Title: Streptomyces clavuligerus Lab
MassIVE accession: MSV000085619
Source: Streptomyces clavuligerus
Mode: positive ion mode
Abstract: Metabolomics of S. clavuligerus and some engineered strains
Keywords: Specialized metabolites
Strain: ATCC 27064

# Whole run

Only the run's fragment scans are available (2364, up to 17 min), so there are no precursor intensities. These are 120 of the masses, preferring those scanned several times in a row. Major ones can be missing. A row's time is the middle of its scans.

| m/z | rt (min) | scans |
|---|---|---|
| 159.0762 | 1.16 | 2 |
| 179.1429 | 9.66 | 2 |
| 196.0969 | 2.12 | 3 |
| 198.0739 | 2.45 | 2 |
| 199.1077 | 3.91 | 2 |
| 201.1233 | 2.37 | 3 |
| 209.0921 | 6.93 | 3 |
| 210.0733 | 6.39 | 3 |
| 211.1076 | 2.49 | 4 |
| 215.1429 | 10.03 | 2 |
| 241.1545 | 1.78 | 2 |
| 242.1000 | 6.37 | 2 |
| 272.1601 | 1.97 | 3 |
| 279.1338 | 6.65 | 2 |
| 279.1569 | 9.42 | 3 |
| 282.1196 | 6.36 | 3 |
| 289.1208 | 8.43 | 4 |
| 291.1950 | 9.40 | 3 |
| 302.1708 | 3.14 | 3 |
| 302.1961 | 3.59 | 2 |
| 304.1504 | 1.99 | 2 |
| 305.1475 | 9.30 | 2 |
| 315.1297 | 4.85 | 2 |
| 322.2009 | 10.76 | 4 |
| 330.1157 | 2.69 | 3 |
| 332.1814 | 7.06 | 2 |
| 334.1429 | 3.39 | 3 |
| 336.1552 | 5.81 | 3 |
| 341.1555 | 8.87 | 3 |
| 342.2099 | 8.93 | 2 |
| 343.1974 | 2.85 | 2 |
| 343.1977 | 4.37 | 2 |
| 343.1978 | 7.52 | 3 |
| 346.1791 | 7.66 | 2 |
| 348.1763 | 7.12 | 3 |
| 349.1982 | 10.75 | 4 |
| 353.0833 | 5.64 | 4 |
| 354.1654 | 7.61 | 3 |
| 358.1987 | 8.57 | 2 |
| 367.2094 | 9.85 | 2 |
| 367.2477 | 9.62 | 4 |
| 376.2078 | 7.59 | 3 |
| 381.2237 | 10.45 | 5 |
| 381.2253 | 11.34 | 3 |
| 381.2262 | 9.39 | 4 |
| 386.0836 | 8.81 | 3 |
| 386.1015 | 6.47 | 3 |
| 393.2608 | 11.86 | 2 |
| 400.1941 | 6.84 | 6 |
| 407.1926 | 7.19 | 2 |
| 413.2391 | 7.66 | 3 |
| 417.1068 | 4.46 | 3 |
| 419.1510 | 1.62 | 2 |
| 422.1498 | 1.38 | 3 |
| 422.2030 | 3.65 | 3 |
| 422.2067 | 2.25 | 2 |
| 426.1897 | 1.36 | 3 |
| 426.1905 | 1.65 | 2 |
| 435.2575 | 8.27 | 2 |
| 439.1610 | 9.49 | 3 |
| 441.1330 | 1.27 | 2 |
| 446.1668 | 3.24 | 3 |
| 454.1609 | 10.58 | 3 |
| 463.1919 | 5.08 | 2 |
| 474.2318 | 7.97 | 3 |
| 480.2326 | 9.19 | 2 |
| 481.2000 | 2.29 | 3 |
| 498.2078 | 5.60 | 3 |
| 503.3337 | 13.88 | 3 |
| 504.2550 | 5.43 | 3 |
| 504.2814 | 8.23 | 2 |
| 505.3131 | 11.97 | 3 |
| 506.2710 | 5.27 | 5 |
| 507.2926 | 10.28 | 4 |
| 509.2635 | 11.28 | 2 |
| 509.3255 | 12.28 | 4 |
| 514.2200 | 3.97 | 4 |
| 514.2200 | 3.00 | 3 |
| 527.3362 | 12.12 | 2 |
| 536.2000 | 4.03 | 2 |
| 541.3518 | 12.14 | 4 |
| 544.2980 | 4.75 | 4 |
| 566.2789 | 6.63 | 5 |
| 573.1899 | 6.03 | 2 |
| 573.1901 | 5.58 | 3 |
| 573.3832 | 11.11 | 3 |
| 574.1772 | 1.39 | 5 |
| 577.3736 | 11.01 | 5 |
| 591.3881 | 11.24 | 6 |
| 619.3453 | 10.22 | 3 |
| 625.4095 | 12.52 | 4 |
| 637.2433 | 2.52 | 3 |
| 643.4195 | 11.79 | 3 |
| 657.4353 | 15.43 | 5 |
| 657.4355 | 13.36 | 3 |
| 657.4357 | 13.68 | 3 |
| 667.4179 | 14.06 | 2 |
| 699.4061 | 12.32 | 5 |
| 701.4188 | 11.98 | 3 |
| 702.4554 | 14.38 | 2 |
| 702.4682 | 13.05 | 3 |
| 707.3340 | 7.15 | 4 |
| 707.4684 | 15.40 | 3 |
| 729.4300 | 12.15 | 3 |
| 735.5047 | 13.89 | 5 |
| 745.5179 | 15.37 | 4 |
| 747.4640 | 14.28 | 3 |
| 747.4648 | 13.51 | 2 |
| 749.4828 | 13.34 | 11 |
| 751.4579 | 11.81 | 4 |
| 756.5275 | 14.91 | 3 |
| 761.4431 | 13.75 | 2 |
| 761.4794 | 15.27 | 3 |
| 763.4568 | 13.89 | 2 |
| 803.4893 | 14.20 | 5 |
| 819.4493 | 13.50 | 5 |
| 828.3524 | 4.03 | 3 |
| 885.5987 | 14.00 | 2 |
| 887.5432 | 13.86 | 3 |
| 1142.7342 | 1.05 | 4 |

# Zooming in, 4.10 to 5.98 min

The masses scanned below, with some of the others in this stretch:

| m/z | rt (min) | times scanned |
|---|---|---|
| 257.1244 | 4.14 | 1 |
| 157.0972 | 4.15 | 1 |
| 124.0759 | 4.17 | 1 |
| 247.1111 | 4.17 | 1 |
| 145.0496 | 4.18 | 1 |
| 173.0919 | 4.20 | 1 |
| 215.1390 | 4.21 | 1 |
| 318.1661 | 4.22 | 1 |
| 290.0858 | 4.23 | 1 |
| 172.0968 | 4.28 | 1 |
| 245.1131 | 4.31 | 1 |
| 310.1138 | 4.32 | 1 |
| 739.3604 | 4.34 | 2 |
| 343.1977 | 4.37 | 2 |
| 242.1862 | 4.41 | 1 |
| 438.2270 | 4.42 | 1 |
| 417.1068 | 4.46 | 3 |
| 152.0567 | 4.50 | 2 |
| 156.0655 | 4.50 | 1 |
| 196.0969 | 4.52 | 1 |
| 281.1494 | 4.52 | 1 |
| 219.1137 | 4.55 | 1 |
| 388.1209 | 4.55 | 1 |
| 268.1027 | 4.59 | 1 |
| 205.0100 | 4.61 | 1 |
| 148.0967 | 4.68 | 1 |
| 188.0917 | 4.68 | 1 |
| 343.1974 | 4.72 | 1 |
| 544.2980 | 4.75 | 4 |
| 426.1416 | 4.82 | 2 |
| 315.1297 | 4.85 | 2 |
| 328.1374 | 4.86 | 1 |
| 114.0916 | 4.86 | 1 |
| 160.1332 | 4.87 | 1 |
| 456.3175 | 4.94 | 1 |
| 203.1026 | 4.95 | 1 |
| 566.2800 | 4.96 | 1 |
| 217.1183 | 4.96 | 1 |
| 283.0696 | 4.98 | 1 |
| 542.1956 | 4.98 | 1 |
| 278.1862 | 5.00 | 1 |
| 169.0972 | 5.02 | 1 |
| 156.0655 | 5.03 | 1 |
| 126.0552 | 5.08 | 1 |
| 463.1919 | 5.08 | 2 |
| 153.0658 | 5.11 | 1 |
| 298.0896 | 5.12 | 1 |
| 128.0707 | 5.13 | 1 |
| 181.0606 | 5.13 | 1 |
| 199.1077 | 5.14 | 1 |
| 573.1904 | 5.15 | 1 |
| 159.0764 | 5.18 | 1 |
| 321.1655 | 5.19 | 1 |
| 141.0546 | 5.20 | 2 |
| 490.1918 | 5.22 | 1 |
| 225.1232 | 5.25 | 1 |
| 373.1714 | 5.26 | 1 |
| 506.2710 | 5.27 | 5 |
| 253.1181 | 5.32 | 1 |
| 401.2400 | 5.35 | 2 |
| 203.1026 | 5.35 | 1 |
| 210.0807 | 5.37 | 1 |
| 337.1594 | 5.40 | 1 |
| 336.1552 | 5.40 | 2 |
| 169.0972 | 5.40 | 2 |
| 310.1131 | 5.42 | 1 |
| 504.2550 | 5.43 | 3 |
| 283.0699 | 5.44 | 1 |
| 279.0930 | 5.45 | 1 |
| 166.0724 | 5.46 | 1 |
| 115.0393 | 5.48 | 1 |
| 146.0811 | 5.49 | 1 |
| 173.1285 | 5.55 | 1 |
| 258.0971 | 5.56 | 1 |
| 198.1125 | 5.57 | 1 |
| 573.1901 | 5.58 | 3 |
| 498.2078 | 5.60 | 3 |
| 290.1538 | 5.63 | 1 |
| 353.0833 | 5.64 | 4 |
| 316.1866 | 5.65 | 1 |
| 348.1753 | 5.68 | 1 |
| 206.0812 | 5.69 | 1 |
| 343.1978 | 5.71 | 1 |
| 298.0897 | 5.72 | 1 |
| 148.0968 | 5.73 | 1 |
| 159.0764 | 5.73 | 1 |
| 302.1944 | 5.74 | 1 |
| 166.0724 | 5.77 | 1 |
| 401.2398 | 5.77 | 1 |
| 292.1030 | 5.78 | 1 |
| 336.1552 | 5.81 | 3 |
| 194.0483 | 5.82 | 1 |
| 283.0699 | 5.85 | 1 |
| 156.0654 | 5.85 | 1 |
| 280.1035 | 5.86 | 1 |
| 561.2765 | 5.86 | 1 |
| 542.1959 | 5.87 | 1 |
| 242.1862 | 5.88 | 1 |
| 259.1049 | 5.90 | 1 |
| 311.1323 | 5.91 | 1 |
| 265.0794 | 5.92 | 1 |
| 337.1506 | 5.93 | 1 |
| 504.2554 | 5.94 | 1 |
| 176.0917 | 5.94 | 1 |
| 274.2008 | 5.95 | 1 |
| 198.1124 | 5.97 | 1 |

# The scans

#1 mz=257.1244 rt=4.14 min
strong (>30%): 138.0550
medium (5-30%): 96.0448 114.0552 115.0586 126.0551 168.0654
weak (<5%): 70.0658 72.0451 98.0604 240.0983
Ion formula C10H17N4O4+; adduct and structure open. (p = 0.99).
Peak formulas, by exact mass: 70.0658 = C4H8N+ | 96.0448 = C5H6NO+ | 98.0604 = C5H8NO+ | 114.0552 = C5H8NO2+ | 126.0551 = C6H8NO2+ | 138.0550 = C7H8NO2+ | 168.0654 = C8H10NO3+ (loss of C2H7N3O)

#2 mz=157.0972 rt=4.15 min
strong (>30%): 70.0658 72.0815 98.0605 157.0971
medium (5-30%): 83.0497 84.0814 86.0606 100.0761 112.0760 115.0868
Likely formula C7H12N2O2 ([M+H]+, ion C7H13N2O2+). (p = 0.89).
Peak formulas, by exact mass: 70.0658 = C4H8N+ (loss of C3H5NO2) | 72.0815 = C4H10N+ (loss of C3H3NO2) | 83.0497 = C5H7O+ (loss of C2H6N2O) | 84.0814 = C5H10N+ (loss of C2H3NO2) | 86.0606 = C4H8NO+ (loss of C3H5NO) | 98.0605 = C5H8NO+ (loss of C2H5NO) | 100.0761 = C5H10NO+ (loss of C2H3NO) | 112.0760 = C6H10NO+ (loss of CH3NO) | 115.0868 = C5H11N2O+ (loss of C2H2O) | 157.0971 = C7H13N2O2+ precursor

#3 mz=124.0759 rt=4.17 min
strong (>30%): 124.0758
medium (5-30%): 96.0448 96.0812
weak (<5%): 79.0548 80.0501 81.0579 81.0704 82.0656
Ion formula C7H10NO+; adduct and structure open. (p = 1.00).
Peak formulas, by exact mass: 79.0548 = C6H7+ (loss of CH3NO) | 80.0501 = C5H6N+ (loss of C2H4O) | 81.0704 = C6H9+ (loss of HNCO) | 96.0448 = C5H6NO+ (loss of C2H4) | 96.0812 = C6H10N+ (loss of CO) | 124.0758 = C7H10NO+ precursor

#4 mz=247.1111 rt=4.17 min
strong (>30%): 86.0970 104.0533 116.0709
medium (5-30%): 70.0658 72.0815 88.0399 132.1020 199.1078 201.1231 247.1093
Likely Methionylproline, CSCCC(N)C(=O)N1CCCC1C(=O)O or a close isomer (C10H18N2O3S, [M+H]+). (p = 0.72). Class: Carboxylic acids and derivatives.
Peak formulas, by exact mass: 70.0658 = C4H8N+ | 72.0815 = C4H10N+ | 86.0970 = C5H12N+ | 88.0399 = C3H6NO2+ | 104.0533 = C4H10NS+ | 116.0709 = C5H10NO2+ | 132.1020 = C6H14NO2+ | 199.1078 = C9H15N2O3+ (loss of CH4S) | 201.1231 = C9H17N2O3+ (loss of CH2S) | 247.1093 = C10H19N2O3S+ precursor

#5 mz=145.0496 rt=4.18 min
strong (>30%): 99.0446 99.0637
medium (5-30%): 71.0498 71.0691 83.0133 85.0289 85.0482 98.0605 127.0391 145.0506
Tentative composition C6H9O4+. Much of the strong signal is not assigned to this ion.

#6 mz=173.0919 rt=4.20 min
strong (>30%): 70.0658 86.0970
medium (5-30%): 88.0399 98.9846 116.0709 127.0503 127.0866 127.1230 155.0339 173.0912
Ion formula C7H13N2O3+; adduct and structure open. May be an in-source fragment. (p = 1.00).
Peak formulas, by exact mass: 70.0658 = C4H8N+ | 86.0970 = C5H12N+ (loss of C2HNO3) | 88.0399 = C3H6NO2+ (loss of C4H7NO) | 116.0709 = C5H10NO2+ (loss of C2H3NO) | 127.0503 = C5H7N2O2+ (loss of C2H6O) | 127.0866 = C6H11N2O+ (loss of CH2O2) | 173.0912 = C7H13N2O3+ precursor

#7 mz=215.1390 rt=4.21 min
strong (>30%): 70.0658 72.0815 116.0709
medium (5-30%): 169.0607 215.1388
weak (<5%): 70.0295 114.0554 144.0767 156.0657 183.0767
Valylproline, C10H18N2O3, [M+H]+, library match (level 2). SMILES CC(C)C(N)C(=O)N1CCCC1C(=O)O.
Peak formulas, by exact mass: 70.0658 = C4H8N+ pyrrolinium (proline/pyrrolidine immonium) | 72.0815 = C4H10N+ valine immonium | 116.0709 = C5H10NO2+ (loss of C5H9NO) | 215.1388 = C10H19N2O3+ precursor

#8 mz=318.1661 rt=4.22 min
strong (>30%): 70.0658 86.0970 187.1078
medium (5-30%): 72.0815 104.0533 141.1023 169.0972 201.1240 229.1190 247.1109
Likely formula C13H23N3O6 ([M+H]+, ion C13H24N3O6+). (p = 0.97).
Peak formulas, by exact mass: 70.0658 = C4H8N+ | 72.0815 = C4H10N+ | 86.0970 = C5H12N+ | 141.1023 = C7H13N2O+ | 169.0972 = C8H13N2O2+ | 187.1078 = C8H15N2O3+ | 201.1240 = C9H17N2O3+ | 229.1190 = C10H17N2O4+ (loss of C3H7NO2)

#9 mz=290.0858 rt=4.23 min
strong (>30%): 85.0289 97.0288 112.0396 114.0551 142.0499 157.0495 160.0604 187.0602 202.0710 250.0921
Likely formula C10H13N5O4 ([M+Na]+, ion C10H13N5NaO4+). A better scan would help confirm this. (p = 0.91).
Peak formulas, by exact mass: 85.0289 = C4H5O2+ | 97.0288 = C5H5O2+ | 112.0396 = C5H6NO2+ | 114.0551 = C5H8NO2+ | 142.0499 = C6H8NO3+ | 202.0710 = C7H9N5NaO+ (loss of C3H4O3)
Ranked candidates for C10H13N5O4 [M+Na]+: 2'-Deoxyguanosine, N=c1nc(O)c2ncn(C3CC(O)C(CO)O3)c2[nH]1 (15%) | Nc1nc(=O)c2ncn(C3OC(CO)CC3O)c2[nH]1 (4%) | other (81%)

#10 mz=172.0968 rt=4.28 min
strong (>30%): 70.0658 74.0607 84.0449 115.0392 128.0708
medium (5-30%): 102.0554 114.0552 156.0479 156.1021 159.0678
Ion formula C8H14NO3+; adduct and structure open. (p = 0.97).
Peak formulas, by exact mass: 70.0658 = C4H8N+ | 74.0607 = C3H8NO+ (loss of C5H6O2) | 84.0449 = C4H6NO+ (loss of C4H8O2) | 102.0554 = C4H8NO2+ (loss of C4H6O) | 114.0552 = C5H8NO2+ (loss of C3H6O) | 115.0392 = C5H7O3+ (loss of C3H7N) | 128.0708 = C6H10NO2+ (loss of C2H4O)

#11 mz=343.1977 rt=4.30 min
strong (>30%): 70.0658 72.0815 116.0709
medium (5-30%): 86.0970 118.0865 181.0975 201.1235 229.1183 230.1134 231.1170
Likely formula C15H26N4O5 ([M+H]+, ion C15H27N4O5+). (p = 0.97).
Peak formulas, by exact mass: 70.0658 = C4H8N+ | 72.0815 = C4H10N+ | 86.0970 = C5H12N+ | 116.0709 = C5H10NO2+ | 118.0865 = C5H12NO2+ | 181.0975 = C9H13N2O2+ | 201.1235 = C9H17N2O3+ | 229.1183 = C10H17N2O4+ | 230.1134 = C9H16N3O4+

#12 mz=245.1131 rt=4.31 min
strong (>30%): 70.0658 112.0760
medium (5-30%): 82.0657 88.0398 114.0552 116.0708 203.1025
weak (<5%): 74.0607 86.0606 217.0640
Likely formula C10H16N2O5 ([M+H]+, ion C10H17N2O5+). (p = 0.98). Class: Carboxylic acids and derivatives.
Peak formulas, by exact mass: 70.0658 = C4H8N+ | 74.0607 = C3H8NO+ | 82.0657 = C5H8N+ | 86.0606 = C4H8NO+ | 88.0398 = C3H6NO2+ | 112.0760 = C6H10NO+ | 114.0552 = C5H8NO2+ | 116.0708 = C5H10NO2+ | 203.1025 = C8H15N2O4+ (loss of C2H2O)
Ranked candidates for C10H16N2O5 [M+H]+: CC(=O)N1CCCC1C(=O)NC(CO)C(=O)O (in silico) (9%) | Prolylglutamic acid, O=C(O)CCC(NC(=O)C1CCCN1)C(=O)O (3%) | other (88%)

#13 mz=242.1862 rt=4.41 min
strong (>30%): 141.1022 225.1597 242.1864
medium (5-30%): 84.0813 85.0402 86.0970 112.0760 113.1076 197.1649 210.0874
Likely formula C12H23N3O2 ([M+H]+, ion C12H24N3O2+). (p = 0.73).
Peak formulas, by exact mass: 84.0813 = C5H10N+ | 85.0402 = C3H5N2O+ | 86.0970 = C5H12N+ | 112.0760 = C6H10NO+ | 113.1076 = C6H13N2+ | 141.1022 = C7H13N2O+ | 197.1649 = C11H21N2O+ (loss of CH3NO) | 225.1597 = C12H21N2O2+ (loss of NH3) | 242.1864 = C12H24N3O2+ precursor
Ranked candidates for C12H23N3O2 [M+H]+: 3-(4-aminobutyl)-6-(2-methylpropyl)piperazine-2,5-dione, CC(C)CC1NC(=O)C(CCCCN)NC1=O (40%) | 3-(4-aminobutyl)-6-[(2S)-butan-2-yl]piperazine-2,5-dione, CCC(C)C1NC(=O)C(CCCCN)NC1=O (in silico) (10%) | other (50%)

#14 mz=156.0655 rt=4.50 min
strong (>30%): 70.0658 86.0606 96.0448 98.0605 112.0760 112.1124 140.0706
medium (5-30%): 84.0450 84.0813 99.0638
Ion formula C7H10NO3+; adduct and structure open. (p = 1.00).
Peak formulas, by exact mass: 70.0658 = C4H8N+ (loss of C3H2O3) | 84.0450 = C4H6NO+ (loss of C3H4O2) | 84.0813 = C5H10N+ (loss of C2O3) | 86.0606 = C4H8NO+ (loss of C3H2O2) | 96.0448 = C5H6NO+ (loss of C2H4O2) | 98.0605 = C5H8NO+ (loss of C2H2O2) | 112.0760 = C6H10NO+ (loss of CO2)

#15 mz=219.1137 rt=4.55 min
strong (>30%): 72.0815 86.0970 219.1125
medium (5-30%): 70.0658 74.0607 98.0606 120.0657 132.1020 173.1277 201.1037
Likely formula C12H14N2O2 ([M+H]+, ion C12H15N2O2+). (p = 0.79).
Peak formulas, by exact mass: 70.0658 = C4H8N+ | 72.0815 = C4H10N+ | 74.0607 = C3H8NO+ | 98.0606 = C5H8NO+ | 219.1125 = C12H15N2O2+ precursor

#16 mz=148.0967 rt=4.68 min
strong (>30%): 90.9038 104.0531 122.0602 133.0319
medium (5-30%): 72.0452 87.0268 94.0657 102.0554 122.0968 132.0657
Ion formula C6H14NO3+; adduct and structure open. Much of the strong signal is not assigned to this ion.

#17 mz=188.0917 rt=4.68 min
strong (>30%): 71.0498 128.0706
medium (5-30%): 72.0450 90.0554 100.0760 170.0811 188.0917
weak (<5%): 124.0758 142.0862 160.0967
Likely formula C8H13NO4 ([M+H]+, ion C8H14NO4+). (p = 0.75).
Peak formulas, by exact mass: 71.0498 = C4H7O+ | 72.0450 = C3H6NO+ | 90.0554 = C3H8NO2+ (loss of C5H6O2) | 100.0760 = C5H10NO+ (loss of C3H4O3) | 128.0706 = C6H10NO2+ (loss of C2H4O2) | 142.0862 = C7H12NO2+ (loss of CH2O2) | 160.0967 = C7H14NO3+ (loss of CO) | 170.0811 = C8H12NO3+ (loss of H2O) | 188.0917 = C8H14NO4+ precursor

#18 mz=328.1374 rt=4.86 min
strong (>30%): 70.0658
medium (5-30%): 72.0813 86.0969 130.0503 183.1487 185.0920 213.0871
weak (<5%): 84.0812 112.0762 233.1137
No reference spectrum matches. No confident formula. Small ions: 130.0503 C5H8NO3+, 86.0969 C5H12N+, 72.0813 C4H10N+.

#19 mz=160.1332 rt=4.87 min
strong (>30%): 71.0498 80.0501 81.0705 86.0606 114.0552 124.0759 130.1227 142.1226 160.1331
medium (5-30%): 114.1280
Ion formula C8H18NO2+; adduct and structure open. (p = 1.00).
Peak formulas, by exact mass: 71.0498 = C4H7O+ (loss of C4H11NO) | 80.0501 = C5H6N+ | 81.0705 = C6H9+ | 86.0606 = C4H8NO+ (loss of C4H10O) | 114.1280 = C7H16N+ (loss of CH2O2) | 130.1227 = C7H16NO+ (loss of CH2O) | 142.1226 = C8H16NO+ (loss of H2O) | 160.1331 = C8H18NO2+ precursor

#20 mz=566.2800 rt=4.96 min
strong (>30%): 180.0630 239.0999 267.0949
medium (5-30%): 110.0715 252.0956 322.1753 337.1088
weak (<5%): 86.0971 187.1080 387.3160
Likely formula C24H41N5O9 ([M+Na]+, ion C24H41N5NaO9+). This ion alone may not settle the call. (p = 0.90).
Peak formulas, by exact mass: 110.0715 = C5H8N3+ | 180.0630 = C7H11NNaO3+ | 252.0956 = C9H15N3NaO4+ | 267.0949 = C10H16N2NaO5+

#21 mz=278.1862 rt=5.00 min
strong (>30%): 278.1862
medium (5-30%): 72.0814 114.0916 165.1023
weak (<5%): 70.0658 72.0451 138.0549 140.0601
Tentative composition C15H24N3O2+. (p = 0.61).
Peak formulas, by exact mass: 72.0451 = C3H6NO+ | 72.0814 = C4H10N+ | 114.0916 = C6H12NO+ | 138.0549 = C7H8NO2+ | 165.1023 = C9H13N2O+ | 278.1862 = C15H24N3O2+ precursor

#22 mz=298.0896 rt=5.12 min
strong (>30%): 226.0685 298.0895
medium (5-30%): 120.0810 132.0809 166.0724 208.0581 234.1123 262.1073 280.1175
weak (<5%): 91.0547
Likely formula C11H17NO7 ([M+Na]+, ion C11H17NNaO7+). (p = 0.84).
Peak formulas, by exact mass: 91.0547 = C7H7+ | 120.0810 = C8H10N+ | 132.0809 = C9H10N+ | 208.0581 = C8H11NNaO4+ (loss of C3H6O3) | 226.0685 = C8H13NNaO5+ (loss of C3H4O2) | 298.0895 = C11H17NNaO7+ precursor
Ranked candidates for C11H17NO7 [M+Na]+: CC(O)=NC1C2OCC(O2)C(O)C1OC(C)C(=O)O (29%) | CC(=O)NC1C2COC(O2)C(O)C1OC(C)C(=O)O (7%) | C=CC(=O)N(C(C)=O)C1C(O)OC(CO)C(O)C1O (4%) | other (60%)

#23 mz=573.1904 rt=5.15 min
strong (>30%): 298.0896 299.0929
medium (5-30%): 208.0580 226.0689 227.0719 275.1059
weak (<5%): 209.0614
Appears at about the same time as scan 22, and together they fit one molecule, C11H17NO7, as [M+Na]+ there and [2M+Na]+ here. That would make the ion C22H34N2NaO14+.
Peak formulas, by exact mass: 208.0580 = C8H11NNaO4+ | 226.0689 = C8H13NNaO5+ | 298.0896 = C11H17NNaO7+

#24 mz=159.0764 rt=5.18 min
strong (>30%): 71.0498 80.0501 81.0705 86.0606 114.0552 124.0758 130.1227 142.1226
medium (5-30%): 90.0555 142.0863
Likely formula C6H10N2O3 ([M+H]+, ion C6H11N2O3+).

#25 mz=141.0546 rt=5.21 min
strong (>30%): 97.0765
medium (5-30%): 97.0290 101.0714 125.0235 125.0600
Ion formula C7H9O3+; adduct and structure open. A better scan would help confirm this. Much of the strong signal is not assigned to this ion.

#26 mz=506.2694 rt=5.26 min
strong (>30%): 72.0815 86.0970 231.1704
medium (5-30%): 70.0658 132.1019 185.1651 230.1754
Tentative composition C22H40N3O10+. (p = 0.88).
Peak formulas, by exact mass: 70.0658 = C4H8N+ | 72.0815 = C4H10N+ | 86.0970 = C5H12N+ | 132.1019 = C6H14NO2+ | 185.1651 = C10H21N2O+ | 230.1754 = C12H24NO3+ | 231.1704 = C11H23N2O3+

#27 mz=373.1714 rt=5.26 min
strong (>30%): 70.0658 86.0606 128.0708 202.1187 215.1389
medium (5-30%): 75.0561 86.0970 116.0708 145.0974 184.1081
Tentative composition C15H25N4O7+. (p = 0.59).
Peak formulas, by exact mass: 70.0658 = C4H8N+ | 75.0561 = C2H7N2O+ | 86.0606 = C4H8NO+ | 86.0970 = C5H12N+ | 116.0708 = C5H10NO2+ | 128.0708 = C6H10NO2+ | 145.0974 = C6H13N2O2+ | 184.1081 = C8H14N3O2+ | 202.1187 = C8H16N3O3+ | 215.1389 = C10H19N2O3+

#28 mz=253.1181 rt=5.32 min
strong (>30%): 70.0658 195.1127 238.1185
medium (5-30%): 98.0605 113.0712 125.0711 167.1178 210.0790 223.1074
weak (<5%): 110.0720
Tentative composition C12H17N2O4+. The call may need more than this one scan. Much of the strong signal is not assigned to this ion.

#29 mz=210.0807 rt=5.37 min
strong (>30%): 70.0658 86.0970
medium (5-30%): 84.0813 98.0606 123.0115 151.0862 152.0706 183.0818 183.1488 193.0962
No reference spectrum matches. No confident formula. Small ions: 86.0970 C5H12N+, 84.0813 C5H10N+.

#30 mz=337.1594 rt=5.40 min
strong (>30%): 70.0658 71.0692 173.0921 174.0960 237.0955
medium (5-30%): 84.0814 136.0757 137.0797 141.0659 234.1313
Likely formula C16H21N3O5 ([M+H]+, ion C16H22N3O5+). What was isolated is the M+1 isotope of that ion. (p = 0.80)

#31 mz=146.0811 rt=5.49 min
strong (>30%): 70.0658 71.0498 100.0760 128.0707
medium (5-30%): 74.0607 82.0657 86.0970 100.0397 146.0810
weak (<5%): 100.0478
Likely formula C6H11NO3 ([M+H]+, ion C6H12NO3+). (p = 0.81).
Peak formulas, by exact mass: 70.0658 = C4H8N+ (loss of C2H4O3) | 71.0498 = C4H7O+ (loss of C2H5NO2) | 74.0607 = C3H8NO+ (loss of C3H4O2) | 82.0657 = C5H8N+ (loss of CH2O2 + H2O) | 100.0397 = C4H6NO2+ (loss of C2H6O) | 100.0760 = C5H10NO+ (loss of CH2O2) | 128.0707 = C6H10NO2+ (loss of H2O) | 146.0810 = C6H12NO3+ precursor

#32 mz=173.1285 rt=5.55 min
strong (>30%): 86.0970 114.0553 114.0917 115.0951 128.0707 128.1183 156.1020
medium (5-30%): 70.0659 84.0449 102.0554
Likely formula C8H16N2O2 ([M+H]+, ion C8H17N2O2+). (p = 0.84).
Peak formulas, by exact mass: 70.0659 = C4H8N+ | 84.0449 = C4H6NO+ (loss of C4H11NO) | 86.0970 = C5H12N+ (loss of C3H5NO2) | 102.0554 = C4H8NO2+ (loss of C4H9N) | 114.0553 = C5H8NO2+ (loss of C3H9N) | 114.0917 = C6H12NO+ (loss of C2H5NO) | 128.0707 = C6H10NO2+ (loss of C2H7N) | 156.1020 = C8H14NO2+ (loss of NH3)
Ranked candidates for C8H16N2O2 [M+H]+: N-(4-aminobutyl)-3-oxobutanamide, CC(=O)CC(=O)NCCCCN (18%) | CC(=O)C(=O)NCCCCCN (in silico) (5%) | N-(4-acetamidobutyl)acetamide, CC(=O)NCCCCNC(C)=O (5%) | other (72%)

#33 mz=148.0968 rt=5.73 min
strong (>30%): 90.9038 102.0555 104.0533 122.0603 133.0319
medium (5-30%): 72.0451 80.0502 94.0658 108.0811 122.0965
Ion formula C6H14NO3+; adduct and structure open. Much of the strong signal is not assigned to this ion.

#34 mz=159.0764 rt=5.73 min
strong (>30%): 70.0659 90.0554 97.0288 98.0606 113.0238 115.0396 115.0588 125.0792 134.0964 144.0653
Likely formula C6H10N2O3 ([M+H]+, ion C6H11N2O3+). (p = 0.89).
Peak formulas, by exact mass: 70.0659 = C4H8N+ (loss of C2H3NO3) | 90.0554 = C3H8NO2+ (loss of C3H3NO) | 97.0288 = C5H5O2+ (loss of CH6N2O) | 98.0606 = C5H8NO+ (loss of CH3NO2) | 113.0238 = C5H5O3+ (loss of CH6N2) | 115.0396 = C5H7O3+ (loss of CH4N2)

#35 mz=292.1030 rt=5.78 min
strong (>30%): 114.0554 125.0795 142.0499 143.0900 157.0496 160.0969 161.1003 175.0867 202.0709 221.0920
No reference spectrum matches. No confident formula. Small ions: 160.0969 C7H14NO3+, 157.0496 C7H9O4+, 142.0499 C6H8NO3+, 114.0554 C5H8NO2+.

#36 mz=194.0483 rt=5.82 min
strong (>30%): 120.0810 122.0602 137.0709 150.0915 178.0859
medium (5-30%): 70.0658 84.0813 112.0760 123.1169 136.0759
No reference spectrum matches. No confident formula. Small ions: 112.0760 C6H10NO+, 84.0813 C5H10N+.

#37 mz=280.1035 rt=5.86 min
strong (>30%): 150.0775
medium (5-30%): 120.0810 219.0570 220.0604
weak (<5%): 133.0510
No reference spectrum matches. Tentative formulas, best first: C11H14N5O4+ 0.65. Top candidate: [M+H]+ of C11H13N5O4. If C11H14N5O4+: fragment formulas: 150.0775 C6H8N5+, 133.0510 C6H5N4+, 120.0810 C8H10N+.

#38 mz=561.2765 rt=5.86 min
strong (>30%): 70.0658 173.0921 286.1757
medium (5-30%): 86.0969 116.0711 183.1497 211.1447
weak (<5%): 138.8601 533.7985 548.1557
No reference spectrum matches. No confident formula. Small ions: 173.0921 C7H13N2O3+, 116.0711 C5H10NO2+, 86.0969 C5H12N+.

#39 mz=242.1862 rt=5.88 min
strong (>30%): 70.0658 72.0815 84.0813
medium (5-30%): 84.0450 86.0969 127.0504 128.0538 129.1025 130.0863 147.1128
Tentative composition C12H24N3O2+. The call may need more than this one scan. (p = 0.62).
Peak formulas, by exact mass: 70.0658 = C4H8N+ | 72.0815 = C4H10N+ | 84.0450 = C4H6NO+ | 84.0813 = C5H10N+ | 86.0969 = C5H12N+ | 127.0504 = C5H7N2O2+ | 129.1025 = C6H13N2O+ | 130.0863 = C6H12NO2+ | 147.1128 = C6H15N2O2+ (loss of C6H9N)
Ranked candidates for C12H23N3O2 [M+H]+: 3-(4-aminobutyl)-6-(2-methylpropyl)piperazine-2,5-dione, CC(C)CC1NC(=O)C(CCCCN)NC1=O (16%) | 3-(4-aminobutyl)-6-[(2S)-butan-2-yl]piperazine-2,5-dione, CCC(C)C1NC(=O)C(CCCCN)NC1=O (in silico) (5%) | other (79%)

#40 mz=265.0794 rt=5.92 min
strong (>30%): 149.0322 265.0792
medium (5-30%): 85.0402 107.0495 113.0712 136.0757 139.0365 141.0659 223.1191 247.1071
[M+Na]+ of C10H14N2O5, probably Thymidine, Cc1cn(C2CC(O)C(CO)O2)c(=O)[nH]c1=O. (p = 0.70). Class: Pyrimidine nucleosides.
Peak formulas, by exact mass: 85.0402 = C3H5N2O+ | 107.0495 = C7H7O+ | 113.0712 = C5H9N2O+ | 136.0757 = C8H10NO+ | 139.0365 = C5H8NaO3+ | 141.0659 = C6H9N2O2+ | 149.0322 = C5H6N2NaO2+ | 265.0792 = C10H14N2NaO5+ precursor
Ranked candidates for C10H14N2O5 [M+Na]+: Thymidine, Cc1cn(C2CC(O)C(CO)O2)c(=O)[nH]c1=O (70%) | Cc1cn(C2OCC(O)C2CO)c(=O)nc1O (4%) | other (26%)

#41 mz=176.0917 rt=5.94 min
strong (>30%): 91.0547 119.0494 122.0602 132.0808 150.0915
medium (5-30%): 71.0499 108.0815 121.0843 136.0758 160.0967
Likely formula C7H13NO4 ([M+H]+, ion C7H14NO4+). Much of the strong signal is not assigned to this ion.

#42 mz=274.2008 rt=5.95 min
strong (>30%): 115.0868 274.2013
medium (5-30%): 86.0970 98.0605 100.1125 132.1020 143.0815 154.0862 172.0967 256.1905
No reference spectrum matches. No confident formula. Precursor loses H2O to 256.1905. Small ions: 172.0967 C8H14NO3+, 132.1020 C6H14NO2+, 100.1125 C6H14N+, 98.0605 C5H8NO+, 86.0970 C5H12N+.

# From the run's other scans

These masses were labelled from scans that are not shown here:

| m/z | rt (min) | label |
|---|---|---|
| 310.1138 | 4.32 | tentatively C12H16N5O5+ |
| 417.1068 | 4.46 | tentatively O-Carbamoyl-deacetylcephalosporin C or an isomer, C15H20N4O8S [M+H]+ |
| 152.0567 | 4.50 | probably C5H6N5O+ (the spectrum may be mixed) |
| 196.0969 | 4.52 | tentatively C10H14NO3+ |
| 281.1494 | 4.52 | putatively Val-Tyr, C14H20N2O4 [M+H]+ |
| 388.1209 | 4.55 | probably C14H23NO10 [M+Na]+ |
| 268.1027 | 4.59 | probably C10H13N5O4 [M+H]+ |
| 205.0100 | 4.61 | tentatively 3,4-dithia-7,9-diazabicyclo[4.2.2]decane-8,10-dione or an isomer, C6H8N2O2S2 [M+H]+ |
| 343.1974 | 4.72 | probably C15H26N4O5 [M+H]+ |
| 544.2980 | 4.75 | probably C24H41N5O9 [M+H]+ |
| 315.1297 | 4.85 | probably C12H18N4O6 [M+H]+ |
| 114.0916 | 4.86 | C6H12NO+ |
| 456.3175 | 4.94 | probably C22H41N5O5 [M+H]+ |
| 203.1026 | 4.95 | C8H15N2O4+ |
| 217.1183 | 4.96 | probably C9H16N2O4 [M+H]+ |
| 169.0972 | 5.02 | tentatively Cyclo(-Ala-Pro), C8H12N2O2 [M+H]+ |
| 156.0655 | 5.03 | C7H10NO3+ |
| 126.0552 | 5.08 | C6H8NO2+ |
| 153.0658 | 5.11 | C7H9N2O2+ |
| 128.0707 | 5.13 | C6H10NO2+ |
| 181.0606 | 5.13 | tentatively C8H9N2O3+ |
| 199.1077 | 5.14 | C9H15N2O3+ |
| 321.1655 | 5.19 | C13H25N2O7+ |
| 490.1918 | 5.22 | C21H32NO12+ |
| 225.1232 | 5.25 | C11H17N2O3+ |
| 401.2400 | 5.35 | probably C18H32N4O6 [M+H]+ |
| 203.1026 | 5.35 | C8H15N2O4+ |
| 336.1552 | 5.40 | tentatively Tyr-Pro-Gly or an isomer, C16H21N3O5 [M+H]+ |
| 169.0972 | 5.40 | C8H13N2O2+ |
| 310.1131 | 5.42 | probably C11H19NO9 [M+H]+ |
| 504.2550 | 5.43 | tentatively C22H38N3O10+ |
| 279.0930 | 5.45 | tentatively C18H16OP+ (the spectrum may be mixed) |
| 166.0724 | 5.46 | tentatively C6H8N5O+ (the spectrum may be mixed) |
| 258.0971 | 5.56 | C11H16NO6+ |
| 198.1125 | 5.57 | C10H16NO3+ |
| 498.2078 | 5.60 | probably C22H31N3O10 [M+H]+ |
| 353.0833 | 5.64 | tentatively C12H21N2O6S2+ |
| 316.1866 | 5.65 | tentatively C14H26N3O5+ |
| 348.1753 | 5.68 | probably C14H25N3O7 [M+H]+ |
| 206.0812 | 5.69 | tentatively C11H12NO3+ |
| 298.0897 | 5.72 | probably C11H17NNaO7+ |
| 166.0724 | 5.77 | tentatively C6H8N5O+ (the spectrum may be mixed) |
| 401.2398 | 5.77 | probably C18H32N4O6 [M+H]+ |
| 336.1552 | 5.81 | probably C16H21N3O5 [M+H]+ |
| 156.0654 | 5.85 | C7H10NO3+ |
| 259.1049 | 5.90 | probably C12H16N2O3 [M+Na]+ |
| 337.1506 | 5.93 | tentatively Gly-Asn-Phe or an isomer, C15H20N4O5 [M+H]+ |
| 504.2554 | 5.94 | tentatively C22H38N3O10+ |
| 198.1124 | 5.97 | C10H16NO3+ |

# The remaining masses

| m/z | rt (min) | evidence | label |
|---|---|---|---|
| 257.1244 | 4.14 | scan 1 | C10H17N4O4+ |
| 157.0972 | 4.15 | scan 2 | probably C7H12N2O2 [M+H]+ |
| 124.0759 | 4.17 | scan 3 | C7H10NO+ |
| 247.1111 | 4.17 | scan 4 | likely Methionylproline or an isomer, C10H18N2O3S [M+H]+ |
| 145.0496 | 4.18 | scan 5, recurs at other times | tentatively C6H9O4+ (the spectrum may be mixed) (perhaps background, or a peak's tail) |
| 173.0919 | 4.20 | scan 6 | C7H13N2O3+ |
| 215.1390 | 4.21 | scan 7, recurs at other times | putatively Valylproline, C10H18N2O3 [M+H]+ (perhaps background, or a peak's tail) |
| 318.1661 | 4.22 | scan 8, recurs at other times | probably C13H23N3O6 [M+H]+ (perhaps background, or a peak's tail) |
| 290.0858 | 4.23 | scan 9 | probably C10H13N5O4 [M+Na]+ |
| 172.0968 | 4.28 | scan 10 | C8H14NO3+ |
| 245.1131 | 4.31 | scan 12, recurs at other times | probably C10H16N2O5 [M+H]+ (perhaps background, or a peak's tail) |
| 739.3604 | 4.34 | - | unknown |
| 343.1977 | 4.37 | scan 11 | probably C15H26N4O5 [M+H]+ |
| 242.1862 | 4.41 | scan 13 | probably C12H23N3O2 [M+H]+ |
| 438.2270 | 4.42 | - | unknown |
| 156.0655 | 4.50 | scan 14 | C7H10NO3+ |
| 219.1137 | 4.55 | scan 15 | probably C12H14N2O2 [M+H]+ |
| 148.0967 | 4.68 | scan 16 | probably C6H14NO3+ (the spectrum may be mixed) |
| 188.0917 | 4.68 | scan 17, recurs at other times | probably C8H13NO4 [M+H]+ (perhaps background, or a peak's tail) |
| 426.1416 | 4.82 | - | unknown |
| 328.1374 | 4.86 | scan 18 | unknown |
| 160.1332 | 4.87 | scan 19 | C8H18NO2+ |
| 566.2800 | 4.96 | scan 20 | probably C24H41N5O9 [M+Na]+ |
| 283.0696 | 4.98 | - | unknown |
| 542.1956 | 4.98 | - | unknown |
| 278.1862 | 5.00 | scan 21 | tentatively C15H24N3O2+ |
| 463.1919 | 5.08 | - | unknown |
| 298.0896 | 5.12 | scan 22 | probably C11H17NO7 [M+Na]+ |
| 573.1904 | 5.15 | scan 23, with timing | probably [2M+Na]+ of the molecule that gives 298.0896 (C11H17NO7) |
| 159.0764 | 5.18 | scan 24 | probably C6H10N2O3 [M+H]+ |
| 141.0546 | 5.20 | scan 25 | probably C7H9O3+ (the spectrum may be mixed) |
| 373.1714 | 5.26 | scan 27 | tentatively C15H25N4O7+ |
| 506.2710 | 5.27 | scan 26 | tentatively C22H40N3O10+ |
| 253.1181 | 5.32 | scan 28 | tentatively C12H17N2O4+ (the spectrum may be mixed) |
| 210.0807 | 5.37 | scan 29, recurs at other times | unknown (perhaps background, or a peak's tail) |
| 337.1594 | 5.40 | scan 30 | perhaps an isotope peak of C16H22N3O5+ |
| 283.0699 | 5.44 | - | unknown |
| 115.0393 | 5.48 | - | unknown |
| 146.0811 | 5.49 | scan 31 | probably C6H11NO3 [M+H]+ |
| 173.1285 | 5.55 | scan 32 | probably C8H16N2O2 [M+H]+ |
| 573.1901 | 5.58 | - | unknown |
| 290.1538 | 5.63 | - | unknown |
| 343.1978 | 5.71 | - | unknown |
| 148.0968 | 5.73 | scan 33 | probably C6H14NO3+ (the spectrum may be mixed) |
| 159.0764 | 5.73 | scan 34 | probably C6H10N2O3 [M+H]+ |
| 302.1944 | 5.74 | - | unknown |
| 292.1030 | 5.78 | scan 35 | unknown |
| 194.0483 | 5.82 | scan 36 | unknown |
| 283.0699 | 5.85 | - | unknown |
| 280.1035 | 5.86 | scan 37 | unknown |
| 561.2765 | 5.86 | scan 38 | unknown |
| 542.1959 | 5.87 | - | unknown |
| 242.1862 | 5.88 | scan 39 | tentatively C12H24N3O2+ |
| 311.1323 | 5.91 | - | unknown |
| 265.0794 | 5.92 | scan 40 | likely Thymidine, C10H14N2O5 [M+Na]+ |
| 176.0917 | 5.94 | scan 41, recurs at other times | probably C7H13NO4 [M+H]+ (the spectrum may be mixed) (perhaps background, or a peak's tail) |
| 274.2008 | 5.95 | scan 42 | unknown |

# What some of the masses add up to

- At 5.12 min, 2 masses probably come from one molecule, C11H17NO7: 298.0896 [M+Na]+ and 573.1904 [2M+Na]+.